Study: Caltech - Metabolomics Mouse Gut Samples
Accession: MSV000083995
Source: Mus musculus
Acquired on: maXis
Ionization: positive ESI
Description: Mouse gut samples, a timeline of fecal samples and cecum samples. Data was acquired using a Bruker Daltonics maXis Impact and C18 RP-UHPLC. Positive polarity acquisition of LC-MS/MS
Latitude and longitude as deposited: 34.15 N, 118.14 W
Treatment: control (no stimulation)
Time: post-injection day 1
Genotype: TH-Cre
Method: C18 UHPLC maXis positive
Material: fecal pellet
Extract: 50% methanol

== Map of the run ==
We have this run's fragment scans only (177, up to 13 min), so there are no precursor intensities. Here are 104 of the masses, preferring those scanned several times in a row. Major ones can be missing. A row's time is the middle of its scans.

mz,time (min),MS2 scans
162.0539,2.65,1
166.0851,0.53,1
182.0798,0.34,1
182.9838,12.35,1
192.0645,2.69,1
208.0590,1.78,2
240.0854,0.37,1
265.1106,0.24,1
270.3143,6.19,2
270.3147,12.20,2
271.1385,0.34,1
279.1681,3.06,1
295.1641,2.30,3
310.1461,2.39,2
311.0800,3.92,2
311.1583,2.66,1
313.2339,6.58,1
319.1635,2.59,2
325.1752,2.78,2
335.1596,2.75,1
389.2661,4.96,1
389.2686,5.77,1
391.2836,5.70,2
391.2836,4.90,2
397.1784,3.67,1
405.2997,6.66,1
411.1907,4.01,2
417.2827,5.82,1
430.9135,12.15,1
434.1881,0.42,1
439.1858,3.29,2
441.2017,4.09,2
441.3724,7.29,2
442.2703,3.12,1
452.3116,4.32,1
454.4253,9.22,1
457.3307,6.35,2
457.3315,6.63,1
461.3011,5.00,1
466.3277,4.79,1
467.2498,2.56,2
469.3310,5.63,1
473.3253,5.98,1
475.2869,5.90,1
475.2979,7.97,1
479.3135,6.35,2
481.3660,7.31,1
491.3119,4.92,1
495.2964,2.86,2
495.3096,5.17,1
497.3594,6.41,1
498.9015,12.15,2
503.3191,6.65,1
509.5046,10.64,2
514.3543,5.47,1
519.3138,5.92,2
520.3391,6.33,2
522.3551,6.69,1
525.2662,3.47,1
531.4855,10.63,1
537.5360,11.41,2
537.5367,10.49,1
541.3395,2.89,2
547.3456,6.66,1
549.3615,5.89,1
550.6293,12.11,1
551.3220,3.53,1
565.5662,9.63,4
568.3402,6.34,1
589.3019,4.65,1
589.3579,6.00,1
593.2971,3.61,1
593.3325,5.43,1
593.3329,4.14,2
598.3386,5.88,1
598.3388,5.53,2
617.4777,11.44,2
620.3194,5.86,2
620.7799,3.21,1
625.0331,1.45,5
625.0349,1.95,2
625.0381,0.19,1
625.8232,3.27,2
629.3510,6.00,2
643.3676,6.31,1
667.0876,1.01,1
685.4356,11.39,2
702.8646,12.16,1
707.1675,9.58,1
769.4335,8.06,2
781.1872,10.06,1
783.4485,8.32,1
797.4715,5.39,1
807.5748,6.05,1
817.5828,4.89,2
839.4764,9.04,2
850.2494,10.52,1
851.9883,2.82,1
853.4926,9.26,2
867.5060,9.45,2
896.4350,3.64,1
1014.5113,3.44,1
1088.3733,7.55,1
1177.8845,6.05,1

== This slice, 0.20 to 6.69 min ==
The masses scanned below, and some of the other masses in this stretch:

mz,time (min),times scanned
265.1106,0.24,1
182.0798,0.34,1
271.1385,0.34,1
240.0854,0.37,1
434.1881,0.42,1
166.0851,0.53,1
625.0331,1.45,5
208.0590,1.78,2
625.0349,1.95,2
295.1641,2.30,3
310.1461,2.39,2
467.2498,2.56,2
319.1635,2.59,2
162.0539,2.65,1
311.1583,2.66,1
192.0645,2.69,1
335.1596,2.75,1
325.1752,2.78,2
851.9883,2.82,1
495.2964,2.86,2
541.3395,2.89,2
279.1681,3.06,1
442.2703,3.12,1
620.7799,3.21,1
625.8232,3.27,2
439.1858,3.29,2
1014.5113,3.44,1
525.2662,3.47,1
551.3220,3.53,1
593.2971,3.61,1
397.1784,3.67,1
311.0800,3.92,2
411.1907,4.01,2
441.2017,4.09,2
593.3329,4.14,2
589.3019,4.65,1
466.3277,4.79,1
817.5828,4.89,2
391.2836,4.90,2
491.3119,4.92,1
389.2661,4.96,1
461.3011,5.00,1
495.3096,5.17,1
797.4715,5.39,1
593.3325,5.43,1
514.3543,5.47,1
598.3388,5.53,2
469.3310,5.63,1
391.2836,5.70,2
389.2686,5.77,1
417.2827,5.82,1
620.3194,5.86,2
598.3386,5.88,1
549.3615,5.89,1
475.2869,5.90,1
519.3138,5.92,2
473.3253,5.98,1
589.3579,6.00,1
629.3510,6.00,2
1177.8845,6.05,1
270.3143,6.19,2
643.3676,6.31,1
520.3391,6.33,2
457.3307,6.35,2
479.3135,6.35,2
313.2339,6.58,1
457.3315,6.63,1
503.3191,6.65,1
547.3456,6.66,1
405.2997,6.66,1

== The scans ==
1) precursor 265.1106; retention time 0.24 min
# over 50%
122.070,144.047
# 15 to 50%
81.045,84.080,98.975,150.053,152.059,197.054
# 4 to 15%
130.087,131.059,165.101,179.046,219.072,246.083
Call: Tentative composition C12H17N4OS+.
Annotated peaks: 165.101 = C9H13N2O+; 150.053 = C6H6N4O+•; 144.047 = C6H10NOS+; 131.059 = C8H7N2+; 122.070 = C6H8N3+; 84.080 = C5H10N+

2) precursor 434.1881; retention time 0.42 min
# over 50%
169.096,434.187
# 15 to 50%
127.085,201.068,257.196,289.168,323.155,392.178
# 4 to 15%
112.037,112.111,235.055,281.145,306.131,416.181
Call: Tentative composition C17H32N5O4S2+.
Annotated peaks: 434.187 = C17H32N5O4S2+ (precursor); 323.155 = C12H27N4O2S2+; 289.168 = C12H25N4O2S+; 281.145 = C10H25N4OS2+; 257.196 = C12H25N4O2+; 169.096 = C8H13N2O2+; 112.111 = C7H14N+

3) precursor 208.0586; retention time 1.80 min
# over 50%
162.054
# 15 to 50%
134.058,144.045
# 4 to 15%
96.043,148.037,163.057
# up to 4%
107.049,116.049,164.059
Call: Losses from the precursor: CH2O2 to 162.054, C2H2O3 to 134.058.

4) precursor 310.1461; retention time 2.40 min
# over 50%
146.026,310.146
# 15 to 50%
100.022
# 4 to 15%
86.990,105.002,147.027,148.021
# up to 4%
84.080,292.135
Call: Ion C16H24NO3S+, likely [M+H]+ of C16H23NO3S; structure open. Likely class: Carboxylic acids and derivatives. A better scan would help confirm this.
Candidates for C16H23NO3S [M+H]+, with the chance of each: CCC(C)(C)c1ccc(OCC2NC(C(=O)O)CS2)cc1: 13%; Cc1ccc(C(C)(C)C)c(OCC2NC(C(=O)O)CS2)c1: 3%; other: 84%
Annotated peaks: 310.146 = C16H24NO3S+ (precursor); 148.021 = C8H6NS+; 146.026 = C5H8NO2S+; 100.022 = C4H6NS+; 86.990 = C3H3OS+

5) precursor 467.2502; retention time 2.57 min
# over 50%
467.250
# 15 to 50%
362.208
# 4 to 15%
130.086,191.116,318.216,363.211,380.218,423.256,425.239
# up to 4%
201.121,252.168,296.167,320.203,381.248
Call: Tentative composition C22H35N4O7+.
Candidates for C22H34N4O7 [M+H]+, with the chance of each: CC(=O)NC(CCCCN=c1ccn(CCCCC(NC(C)=O)C(=O)O)c(C)c1O)C(=O)O: 23%; other: 77%
Annotated peaks: 467.250 = C22H35N4O7+ (precursor); 423.256 = C21H35N4O5+; 381.248 = C19H33N4O4+; 318.216 = C18H28N3O2+; 252.168 = C13H22N3O2+; 191.116 = C11H15N2O+; 130.086 = C6H12NO2+

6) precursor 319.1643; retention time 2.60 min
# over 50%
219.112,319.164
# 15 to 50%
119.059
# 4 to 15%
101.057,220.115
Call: Tentative formulas, best first: C17H23N2O4+ 0.57. If C17H23N2O4+: assigned product ions: 219.112 C12H15N2O2+, 119.059 C7H7N2+.

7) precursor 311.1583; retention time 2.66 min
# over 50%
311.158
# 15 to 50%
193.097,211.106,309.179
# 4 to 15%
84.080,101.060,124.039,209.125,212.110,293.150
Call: Tentative composition C15H23N2O5+.
Annotated peaks: 311.158 = C15H23N2O5+ (precursor); 211.106 = C10H15N2O3+; 193.097 = C10H13N2O2+; 124.039 = C6H6NO2+; 84.080 = C5H10N+

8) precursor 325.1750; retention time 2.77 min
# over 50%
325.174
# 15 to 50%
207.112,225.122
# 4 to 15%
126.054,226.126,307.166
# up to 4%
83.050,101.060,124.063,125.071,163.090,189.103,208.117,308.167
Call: Ion C16H25N2O5+, likely [M+H]+ of C16H24N2O5; structure open. A better scan would help confirm this.
Candidates for C16H24N2O5 [M+H]+, with the chance of each: Z-DAP(BOC)-OL, CC(C)(C)OC(=O)NCC(CO)NC(=O)OCc1ccccc1: 9%; CC(C)(C)OC(=O)NC(CO)CNC(=O)OCc1ccccc1: 6%; other: 85%
Annotated peaks: 325.174 = C16H25N2O5+ (precursor); 225.122 = C11H17N2O3+; 207.112 = C11H15N2O2+; 126.054 = C6H8NO2+; 101.060 = C5H9O2+

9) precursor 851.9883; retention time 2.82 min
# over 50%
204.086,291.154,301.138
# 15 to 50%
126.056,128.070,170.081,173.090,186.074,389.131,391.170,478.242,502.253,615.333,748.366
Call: No annotation.

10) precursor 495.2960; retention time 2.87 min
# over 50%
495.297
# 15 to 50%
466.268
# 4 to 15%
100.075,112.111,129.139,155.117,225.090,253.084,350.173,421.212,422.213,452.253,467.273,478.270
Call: Ion C28H39N4O4+, likely [M+H]+ of C28H38N4O4; structure open. Likely class: Macrolactams.
Candidates for C28H38N4O4 [M+H]+, with the chance of each: O=C1CC2NCCCNCCCCN(CCCN1)C(=O)CCc1ccc(O)c(c1)Oc1ccc2cc1 (in silico): 17%; other: 83%
Annotated peaks: 495.297 = C28H39N4O4+ (precursor); 478.270 = C28H36N3O4+; 466.268 = C27H36N3O4+; 452.253 = C26H34N3O4+; 350.173 = C22H24NO3+; 253.084 = C16H13O3+; 225.090 = C15H13O2+; 155.117 = C8H15N2O+; 129.139 = C7H17N2+; 112.111 = C7H14N+; 100.075 = C5H10NO+

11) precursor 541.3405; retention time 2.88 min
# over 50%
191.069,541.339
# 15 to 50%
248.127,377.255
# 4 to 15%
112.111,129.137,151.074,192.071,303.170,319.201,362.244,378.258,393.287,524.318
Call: Ion C30H45N4O5+, likely [M+H]+ of C30H44N4O5; structure open.
Annotated peaks: 541.339 = C30H45N4O5+ (precursor); 393.287 = C26H37N2O+; 377.255 = C25H33N2O+; 319.201 = C18H27N2O3+; 303.170 = C17H23N2O3+; 248.127 = C14H18NO3+; 191.069 = C11H11O3+; 151.074 = C9H11O2+; 129.137 = C7H17N2+; 112.111 = C7H14N+

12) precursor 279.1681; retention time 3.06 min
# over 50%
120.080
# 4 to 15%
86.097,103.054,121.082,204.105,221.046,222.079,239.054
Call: Tentative composition C15H23N2O3+. A better scan would help confirm this.
Candidates for C15H22N2O3 [M+H]+, with the chance of each: H-Phe-Leu-OH, CC(C)CC(NC(=O)C(N)Cc1ccccc1)C(=O)O: 8%; H-Ile-Phe, CCC(C)C(N)C(=O)NC(Cc1ccccc1)C(=O)O: 3%; Phenylalanylisoleucine, CCC(C)C(NC(=O)C(N)Cc1ccccc1)C(=O)O: 3%; other: 86%
Annotated peaks: 120.080 = C8H10N+; 103.054 = C8H7+

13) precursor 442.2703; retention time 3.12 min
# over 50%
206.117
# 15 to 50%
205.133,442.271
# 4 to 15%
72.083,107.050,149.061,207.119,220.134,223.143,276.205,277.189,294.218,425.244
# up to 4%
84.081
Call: Ion C25H36N3O4+, likely [M+H]+ of C25H35N3O4; structure open. Likely class: Phenols.
Candidates for C25H35N3O4 [M+H]+, with the chance of each: NCCCCN(CCCNC(=O)CCc1ccc(O)cc1)C(=O)CCc1ccc(O)cc1 (in silico): 11%; O=C(CCc1ccc(O)cc1)NCCCCNCCCNC(=O)CCc1ccc(O)cc1 (in silico): 5%; other: 84%
Annotated peaks: 442.271 = C25H36N3O4+ (precursor); 294.218 = C21H28N+; 277.189 = C16H25N2O2+; 276.205 = C16H26N3O+; 223.143 = C12H19N2O2+; 206.117 = C12H16NO2+; 205.133 = C12H17N2O+

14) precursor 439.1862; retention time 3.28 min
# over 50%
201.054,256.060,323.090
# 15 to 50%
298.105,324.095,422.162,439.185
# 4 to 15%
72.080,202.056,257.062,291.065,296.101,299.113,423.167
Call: Ion C24H27N2O6+, likely [M+H]+ of C24H26N2O6; structure open.
Annotated peaks: 439.185 = C24H27N2O6+ (precursor); 323.090 = C19H15O5+; 298.105 = C17H16NO4+; 291.065 = C18H11O4+; 256.060 = C14H10NO4+; 201.054 = C12H9O3+; 72.080 = C4H10N+

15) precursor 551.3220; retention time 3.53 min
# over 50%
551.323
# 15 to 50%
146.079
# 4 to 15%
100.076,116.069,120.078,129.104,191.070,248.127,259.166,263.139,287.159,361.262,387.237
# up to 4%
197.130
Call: Tentative composition C31H43N4O5+.
Annotated peaks: 551.323 = C31H43N4O5+ (precursor); 387.237 = C21H31N4O3+; 361.262 = C25H33N2+; 287.159 = C13H23N2O5+; 263.139 = C14H19N2O3+; 259.166 = C15H21N3O+•; 248.127 = C14H18NO3+; 191.070 = C11H11O3+; 146.079 = C6H12NO3+; 116.069 = C5H10NO2+; 100.076 = C5H10NO+

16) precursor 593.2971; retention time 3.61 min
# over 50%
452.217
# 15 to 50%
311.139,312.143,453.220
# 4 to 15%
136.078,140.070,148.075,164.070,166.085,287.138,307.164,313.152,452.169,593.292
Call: Ion C32H41N4O7+, likely [M+H]+ of C32H40N4O7; structure open. Likely class: Tetrapyrroles and derivatives.
Annotated peaks: 593.292 = C32H41N4O7+ (precursor); 452.169 = C25H26NO7+; 313.152 = C18H21N2O3+; 311.139 = C21H17N3+•; 307.164 = C16H23N2O4+; 287.138 = C16H19N2O3+; 166.085 = C9H12NO2+; 164.070 = C9H10NO2+; 148.075 = C9H10NO+; 140.070 = C7H10NO2+

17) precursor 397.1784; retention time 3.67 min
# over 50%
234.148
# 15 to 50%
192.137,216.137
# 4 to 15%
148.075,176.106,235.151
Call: Tentative composition C19H29N2O5S+.
Annotated peaks: 234.148 = C14H20NO2+; 216.137 = C14H18NO+; 192.137 = C12H18NO+; 176.106 = C11H14NO+; 148.075 = C9H10NO+

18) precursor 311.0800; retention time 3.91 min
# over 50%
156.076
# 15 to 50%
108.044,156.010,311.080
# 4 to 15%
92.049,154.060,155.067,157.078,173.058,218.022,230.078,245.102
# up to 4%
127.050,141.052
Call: [M+H]+ of C12H14N4O4S, probably Sulfadimethoxine, COc1cc(NS(=O)(=O)c2ccc(N)cc2)nc(OC)n1. Likely class: Benzene and substituted derivatives.
Candidates for C12H14N4O4S [M+H]+, with the chance of each: Sulfadimethoxine, COc1cc(NS(=O)(=O)c2ccc(N)cc2)nc(OC)n1: 79%; sulphamoprine, COc1cc(OC)nc(NS(=O)(=O)c2ccc(N)cc2)n1: 9%; Sulfadoxine, COc1ncnc(NS(=O)(=O)c2ccc(N)cc2)c1OC: 5%; other: 7%
Annotated peaks: 311.080 = C12H15N4O4S+ (precursor); 245.102 = C12H13N4O2+; 218.022 = C6H8N3O4S+ from *S(=O)(=O)Nc1cc(OC)nc(OC)n1; 156.076 = C6H10N3O2+ from *Nc1cc(OC)nc(OC)n1; 156.010 = C6H6NO2S+ from *S(=O)(=O)c1ccc(N)cc1; 154.060 = C6H8N3O2+ from *Nc1cc(OC)nc(OC)n1; 108.044 = C6H6NO+; 92.049 = C6H6N+ from *c1ccc(N)cc1

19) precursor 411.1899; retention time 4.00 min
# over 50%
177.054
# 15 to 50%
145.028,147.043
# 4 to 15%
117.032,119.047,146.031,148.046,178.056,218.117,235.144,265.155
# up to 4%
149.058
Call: [M+H]+ of C23H26N2O5, probably COc1cc(C=CC(=O)NCCCCNC(=O)C=Cc2ccc(O)cc2)ccc1O. Likely class: Cinnamic acids and derivatives.
Candidates for C23H26N2O5 [M+H]+, with the chance of each: COc1cc(C=CC(=O)NCCCCNC(=O)C=Cc2ccc(O)cc2)ccc1O: 73%; Coumaroyl feruloylputrescine, COc1cc(C=CC(=O)N(CCCCN)C(=O)C=Cc2ccc(O)cc2)ccc1O: 4%; other: 23%
Annotated peaks: 218.117 = C13H16NO2+ from *CCCCNC(=O)C=Cc1ccc(O)cc1; 177.054 = C10H9O3+ feruloyl acylium; 147.043 = C9H7O2+ coumaroyl acylium; 145.028 = C9H5O2+; 117.032 = C8H5O+

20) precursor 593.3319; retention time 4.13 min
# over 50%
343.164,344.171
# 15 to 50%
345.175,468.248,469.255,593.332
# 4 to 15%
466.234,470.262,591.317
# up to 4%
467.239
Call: Ion C33H45N4O6+, likely [M+H]+ of C33H44N4O6; structure open. Likely class: Tetrapyrroles and derivatives.
Candidates for C33H44N4O6 [M+H]+, with the chance of each: CCC1=C(C)C(=O)NC1CC1=NC(=Cc2[nH]c(CC3NC(=O)C(CC)C3C)c(C)c2CCC(=O)O)C(CCC(=O)O)=C1C (in silico): 12%; CCC=C(C)C(Cc1[nH]c(C=C2N=C(CC3NC(=O)C(C)=C3CC)C(C)=C2CCC(=O)O)c(CCC(=O)O)c1C)NC=O: 4%; other: 84%
Annotated peaks: 593.332 = C33H45N4O6+ (precursor); 470.262 = C26H36N3O5+; 469.255 = C28H37O6+; 344.171 = C19H24N2O4+•; 343.164 = C19H23N2O4+

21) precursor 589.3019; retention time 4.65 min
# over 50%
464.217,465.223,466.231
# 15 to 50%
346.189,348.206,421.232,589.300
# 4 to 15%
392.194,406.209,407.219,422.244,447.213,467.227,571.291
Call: Ion C33H41N4O6+, likely [M+H]+ of C33H40N4O6; structure open.
Candidates for C33H40N4O6 [M+H]+, with the chance of each: CC=C1C(=CC2=NC(=Cc3[nH]c(CC4NC(=O)C(CC)=C4C)c(C)c3CCC(=O)O)C(CCC(=O)O)=C2C)NC(=O)C1C (in silico): 13%; other: 87%
Annotated peaks: 589.300 = C33H41N4O6+ (precursor); 571.291 = C33H39N4O5+; 466.231 = C26H32N3O5+; 465.223 = C28H33O6+; 447.213 = C28H31O5+; 422.244 = C30H32NO+; 406.209 = C24H28N3O3+; 392.194 = C23H26N3O3+; 348.206 = C22H26N3O+; 346.189 = C22H24N3O+

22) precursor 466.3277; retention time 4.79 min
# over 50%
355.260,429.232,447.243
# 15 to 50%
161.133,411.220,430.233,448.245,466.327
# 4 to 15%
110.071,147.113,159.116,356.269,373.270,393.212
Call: Low-mass fragments fit 159.116 C12H15+.

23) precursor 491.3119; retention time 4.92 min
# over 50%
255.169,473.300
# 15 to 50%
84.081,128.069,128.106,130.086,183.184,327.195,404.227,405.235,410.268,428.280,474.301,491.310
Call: Tentative composition C27H43N2O6+. A better scan would help confirm this.
Annotated peaks: 491.310 = C27H43N2O6+ (precursor); 473.300 = C27H41N2O5+; 410.268 = C26H36NO3+; 405.235 = C22H33N2O5+; 404.227 = C22H32N2O5+•; 327.195 = C21H27O3+; 255.169 = C13H23N2O3+; 183.184 = C11H23N2+; 130.086 = C6H12NO2+; 128.106 = C7H14NO+; 128.069 = C6H10NO2+; 84.081 = C5H10N+

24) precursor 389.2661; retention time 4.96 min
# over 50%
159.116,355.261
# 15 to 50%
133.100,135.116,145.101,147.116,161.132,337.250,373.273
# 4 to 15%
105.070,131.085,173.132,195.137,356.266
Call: Composition C24H37O4+; not identified further. Likely class: Steroids and steroid derivatives.
Annotated peaks: 195.137 = C12H19O2+; 173.132 = C13H17+; 161.132 = C12H17+; 159.116 = C12H15+; 147.116 = C11H15+; 145.101 = C11H13+; 135.116 = C10H15+; 133.100 = C10H13+; 131.085 = C10H11+; 105.070 = C8H9+

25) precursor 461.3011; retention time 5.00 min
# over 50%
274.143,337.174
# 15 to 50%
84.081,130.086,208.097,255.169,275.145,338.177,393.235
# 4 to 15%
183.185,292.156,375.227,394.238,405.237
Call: Ion C26H41N2O5+, likely [M+H]+ of C26H40N2O5; structure open.
Annotated peaks: 405.237 = C22H33N2O5+; 394.238 = C25H32NO3+; 393.235 = C21H33N2O5+; 375.227 = C21H31N2O4+; 337.174 = C17H25N2O5+; 274.143 = C16H20NO3+; 255.169 = C13H23N2O3+; 208.097 = C14H12N2+•; 183.185 = C11H23N2+; 130.086 = C6H12NO2+; 84.081 = C5H10N+

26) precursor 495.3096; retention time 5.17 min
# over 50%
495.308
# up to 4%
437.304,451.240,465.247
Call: Tentative composition C29H44NaO5+. This ion alone may not settle the call.

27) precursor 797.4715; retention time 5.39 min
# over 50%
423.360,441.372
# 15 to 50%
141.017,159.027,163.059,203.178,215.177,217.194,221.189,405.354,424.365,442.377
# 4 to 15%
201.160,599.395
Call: [M+H]+ of C42H68O14; a weak lead is Soyasaponin III, CC1(C)CC(O)C2(C)CCC3(C)C(=CCC4C5(C)CCC(OC6OC(C(=O)O)C(O)C(O)C6OC6OC(CO)C(O)C(O)C6O)C(C)(CO)C5CCC43C)C2C1 or something close to it. Likely class: Prenol lipids.
Annotated peaks: 599.395 = C29H59O12+; 441.372 = C30H49O2+; 423.360 = C30H47O+; 405.354 = C23H49O5+; 221.189 = C15H25O+; 217.194 = C16H25+; 215.177 = C16H23+; 203.178 = C15H23+; 163.059 = C6H11O5+; 159.027 = C6H7O5+; 141.017 = C6H5O4+

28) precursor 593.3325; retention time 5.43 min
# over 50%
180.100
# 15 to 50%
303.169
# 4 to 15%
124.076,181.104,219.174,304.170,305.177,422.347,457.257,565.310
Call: Tentatively Urobilinogen, CCC1=C(C)C(Cc2[nH]c(Cc3[nH]c(CC4NC(=O)C(C)=C4CC)c(C)c3CCC(=O)O)c(CCC(=O)O)c2C)NC1=O (C33H44N4O6, [M+H]+). Likely class: Tetrapyrroles and derivatives.
Candidates for C33H44N4O6 [M+H]+, with the chance of each: Urobilinogen, CCC1=C(C)C(Cc2[nH]c(Cc3[nH]c(CC4NC(=O)C(C)=C4CC)c(C)c3CCC(=O)O)c(CCC(=O)O)c2C)NC1=O: 62%; CCC1=C(C)C(Cc2[nH]c(Cc3[nH]c(CC4NC(=O)C(CC)=C4C)c(C)c3CCC(=O)O)c(CCC(=O)O)c2C)NC1=O: 6%; other: 32%
Annotated peaks: 303.169 = C17H23N2O3+; 219.174 = C15H23O+; 180.100 = C10H14NO2+

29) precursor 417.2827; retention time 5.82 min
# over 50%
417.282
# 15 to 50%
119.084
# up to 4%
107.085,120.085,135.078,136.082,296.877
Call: Tentative composition C20H42NaO7+. This ion alone may not settle the call.
Annotated peaks: 417.282 = C20H42NaO7+ (precursor); 119.084 = C9H11+; 107.085 = C8H11+

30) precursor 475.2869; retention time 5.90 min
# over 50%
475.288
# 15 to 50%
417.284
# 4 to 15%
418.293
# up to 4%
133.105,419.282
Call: Tentatively CCCCCCCCOCCOCCOCCOCCOCCOCCOCC(=O)O (C22H44O9, [M+Na]+). A better scan would help confirm this.
Candidates for C22H44O9 [M+Na]+, with the chance of each: CCCCCCCCOCCOCCOCCOCCOCCOCCOCC(=O)O: 57%; other: 43%
Annotated peaks: 475.288 = C22H44NaO9+ (precursor); 417.284 = C22H41O7+

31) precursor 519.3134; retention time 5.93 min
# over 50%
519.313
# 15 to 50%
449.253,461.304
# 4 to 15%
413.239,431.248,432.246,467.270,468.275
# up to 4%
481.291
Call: Tentative composition C24H48NaO10+. A better scan would help confirm this.

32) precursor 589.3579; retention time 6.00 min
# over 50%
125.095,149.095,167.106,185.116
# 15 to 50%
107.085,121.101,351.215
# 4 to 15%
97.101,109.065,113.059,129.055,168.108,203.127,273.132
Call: Low-mass fragments fit 129.055 C6H9O3+, 121.101 C9H13+, 109.065 C7H9O+, 107.085 C8H11+, 97.101 C7H13+.

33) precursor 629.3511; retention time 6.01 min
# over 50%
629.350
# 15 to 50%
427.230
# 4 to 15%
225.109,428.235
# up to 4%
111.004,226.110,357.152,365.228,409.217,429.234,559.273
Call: Tentative composition C30H54NaO12+.
Annotated peaks: 629.350 = C30H54NaO12+ (precursor); 409.217 = C20H34NaO7+; 225.109 = C10H18NaO4+; 111.004 = C3H4NaO3+

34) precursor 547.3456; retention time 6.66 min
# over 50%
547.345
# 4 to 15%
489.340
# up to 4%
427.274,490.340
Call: Ion C26H52NaO10+, likely [M+Na]+ of C26H52O10; structure open. A better scan would help confirm this.
Candidates for C26H52O10 [M+Na]+, with the chance of each: CCCCCCCCCCOCCOCCOCCOCCOCCOCCOCCOCC(=O)O: 33%; other: 67%
Annotated peaks: 547.345 = C26H52NaO10+ (precursor); 489.340 = C26H49O8+

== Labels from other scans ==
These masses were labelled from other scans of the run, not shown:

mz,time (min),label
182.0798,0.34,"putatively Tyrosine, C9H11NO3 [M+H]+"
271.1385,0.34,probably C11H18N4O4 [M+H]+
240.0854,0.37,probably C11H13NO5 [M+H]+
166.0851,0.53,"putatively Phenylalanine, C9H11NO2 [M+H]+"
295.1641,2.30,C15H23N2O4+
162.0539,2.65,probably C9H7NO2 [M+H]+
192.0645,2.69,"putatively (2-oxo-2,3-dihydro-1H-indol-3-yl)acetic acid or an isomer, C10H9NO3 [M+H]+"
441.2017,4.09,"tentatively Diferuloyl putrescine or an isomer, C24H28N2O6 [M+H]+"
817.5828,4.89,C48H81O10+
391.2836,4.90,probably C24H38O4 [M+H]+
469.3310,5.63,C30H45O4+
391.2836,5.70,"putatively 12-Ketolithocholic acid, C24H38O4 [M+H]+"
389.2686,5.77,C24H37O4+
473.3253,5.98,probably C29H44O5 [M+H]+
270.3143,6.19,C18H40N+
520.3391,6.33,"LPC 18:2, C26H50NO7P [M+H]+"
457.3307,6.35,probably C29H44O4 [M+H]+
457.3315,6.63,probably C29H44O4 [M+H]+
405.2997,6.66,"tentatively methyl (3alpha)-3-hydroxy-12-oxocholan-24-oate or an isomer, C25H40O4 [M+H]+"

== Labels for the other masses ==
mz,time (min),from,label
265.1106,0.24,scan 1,tentatively C12H17N4OS+
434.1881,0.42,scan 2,tentatively C17H32N5O4S2+
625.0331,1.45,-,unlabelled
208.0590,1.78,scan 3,unlabelled
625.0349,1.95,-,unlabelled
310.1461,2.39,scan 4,probably C16H23NO3S [M+H]+
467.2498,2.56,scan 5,tentatively C22H35N4O7+
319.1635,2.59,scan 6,unlabelled
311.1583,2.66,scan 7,tentatively C15H23N2O5+
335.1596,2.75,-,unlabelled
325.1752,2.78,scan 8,probably C16H24N2O5 [M+H]+
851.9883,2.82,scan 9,unlabelled
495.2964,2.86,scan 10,probably C28H38N4O4 [M+H]+
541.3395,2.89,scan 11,probably C30H44N4O5 [M+H]+
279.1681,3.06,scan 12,tentatively C15H23N2O3+
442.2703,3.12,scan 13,probably C25H35N3O4 [M+H]+
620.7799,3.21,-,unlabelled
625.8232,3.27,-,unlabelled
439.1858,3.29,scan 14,probably C24H26N2O6 [M+H]+
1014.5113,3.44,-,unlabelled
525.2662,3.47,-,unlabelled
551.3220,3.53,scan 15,tentatively C31H43N4O5+
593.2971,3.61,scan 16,probably C32H40N4O7 [M+H]+
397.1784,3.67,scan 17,tentatively C19H29N2O5S+
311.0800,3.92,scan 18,"likely Sulfadimethoxine, C12H14N4O4S [M+H]+, often an added standard"
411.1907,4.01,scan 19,"likely COc1cc(C=CC(=O)NCCCCNC(=O)C=Cc2ccc(O)cc2)ccc1O, C23H26N2O5 [M+H]+"
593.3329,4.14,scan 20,probably C33H44N4O6 [M+H]+
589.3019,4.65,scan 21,probably C33H40N4O6 [M+H]+
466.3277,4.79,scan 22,unlabelled
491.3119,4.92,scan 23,tentatively C27H43N2O6+
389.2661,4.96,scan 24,C24H37O4+
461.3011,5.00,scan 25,probably C26H40N2O5 [M+H]+
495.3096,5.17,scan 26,tentatively C29H44NaO5+
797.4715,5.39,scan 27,"tentatively Soyasaponin III or an isomer, C42H68O14 [M+H]+"
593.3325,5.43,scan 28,"tentatively Urobilinogen, C33H44N4O6 [M+H]+"
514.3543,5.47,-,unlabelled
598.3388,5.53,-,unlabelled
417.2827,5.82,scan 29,tentatively C20H42NaO7+
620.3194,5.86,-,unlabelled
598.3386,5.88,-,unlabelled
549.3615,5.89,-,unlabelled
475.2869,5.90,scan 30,"tentatively CCCCCCCCOCCOCCOCCOCCOCCOCCOCC(=O)O, C22H44O9 [M+Na]+, usually a lab contaminant"
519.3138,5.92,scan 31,tentatively C24H48NaO10+
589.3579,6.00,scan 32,unlabelled
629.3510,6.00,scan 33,tentatively C30H54NaO12+
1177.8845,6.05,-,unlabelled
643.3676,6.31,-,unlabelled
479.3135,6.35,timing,probably [M+Na]+ of the molecule that gives 457.3307 (C29H44O4)
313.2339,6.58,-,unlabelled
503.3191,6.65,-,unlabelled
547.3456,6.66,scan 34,probably C26H52O10 [M+Na]+

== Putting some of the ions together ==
- At 6.35 min, 2 masses probably come from one molecule, C29H44O4: 457.3307 [M+H]+ and 479.3135 [M+Na]+.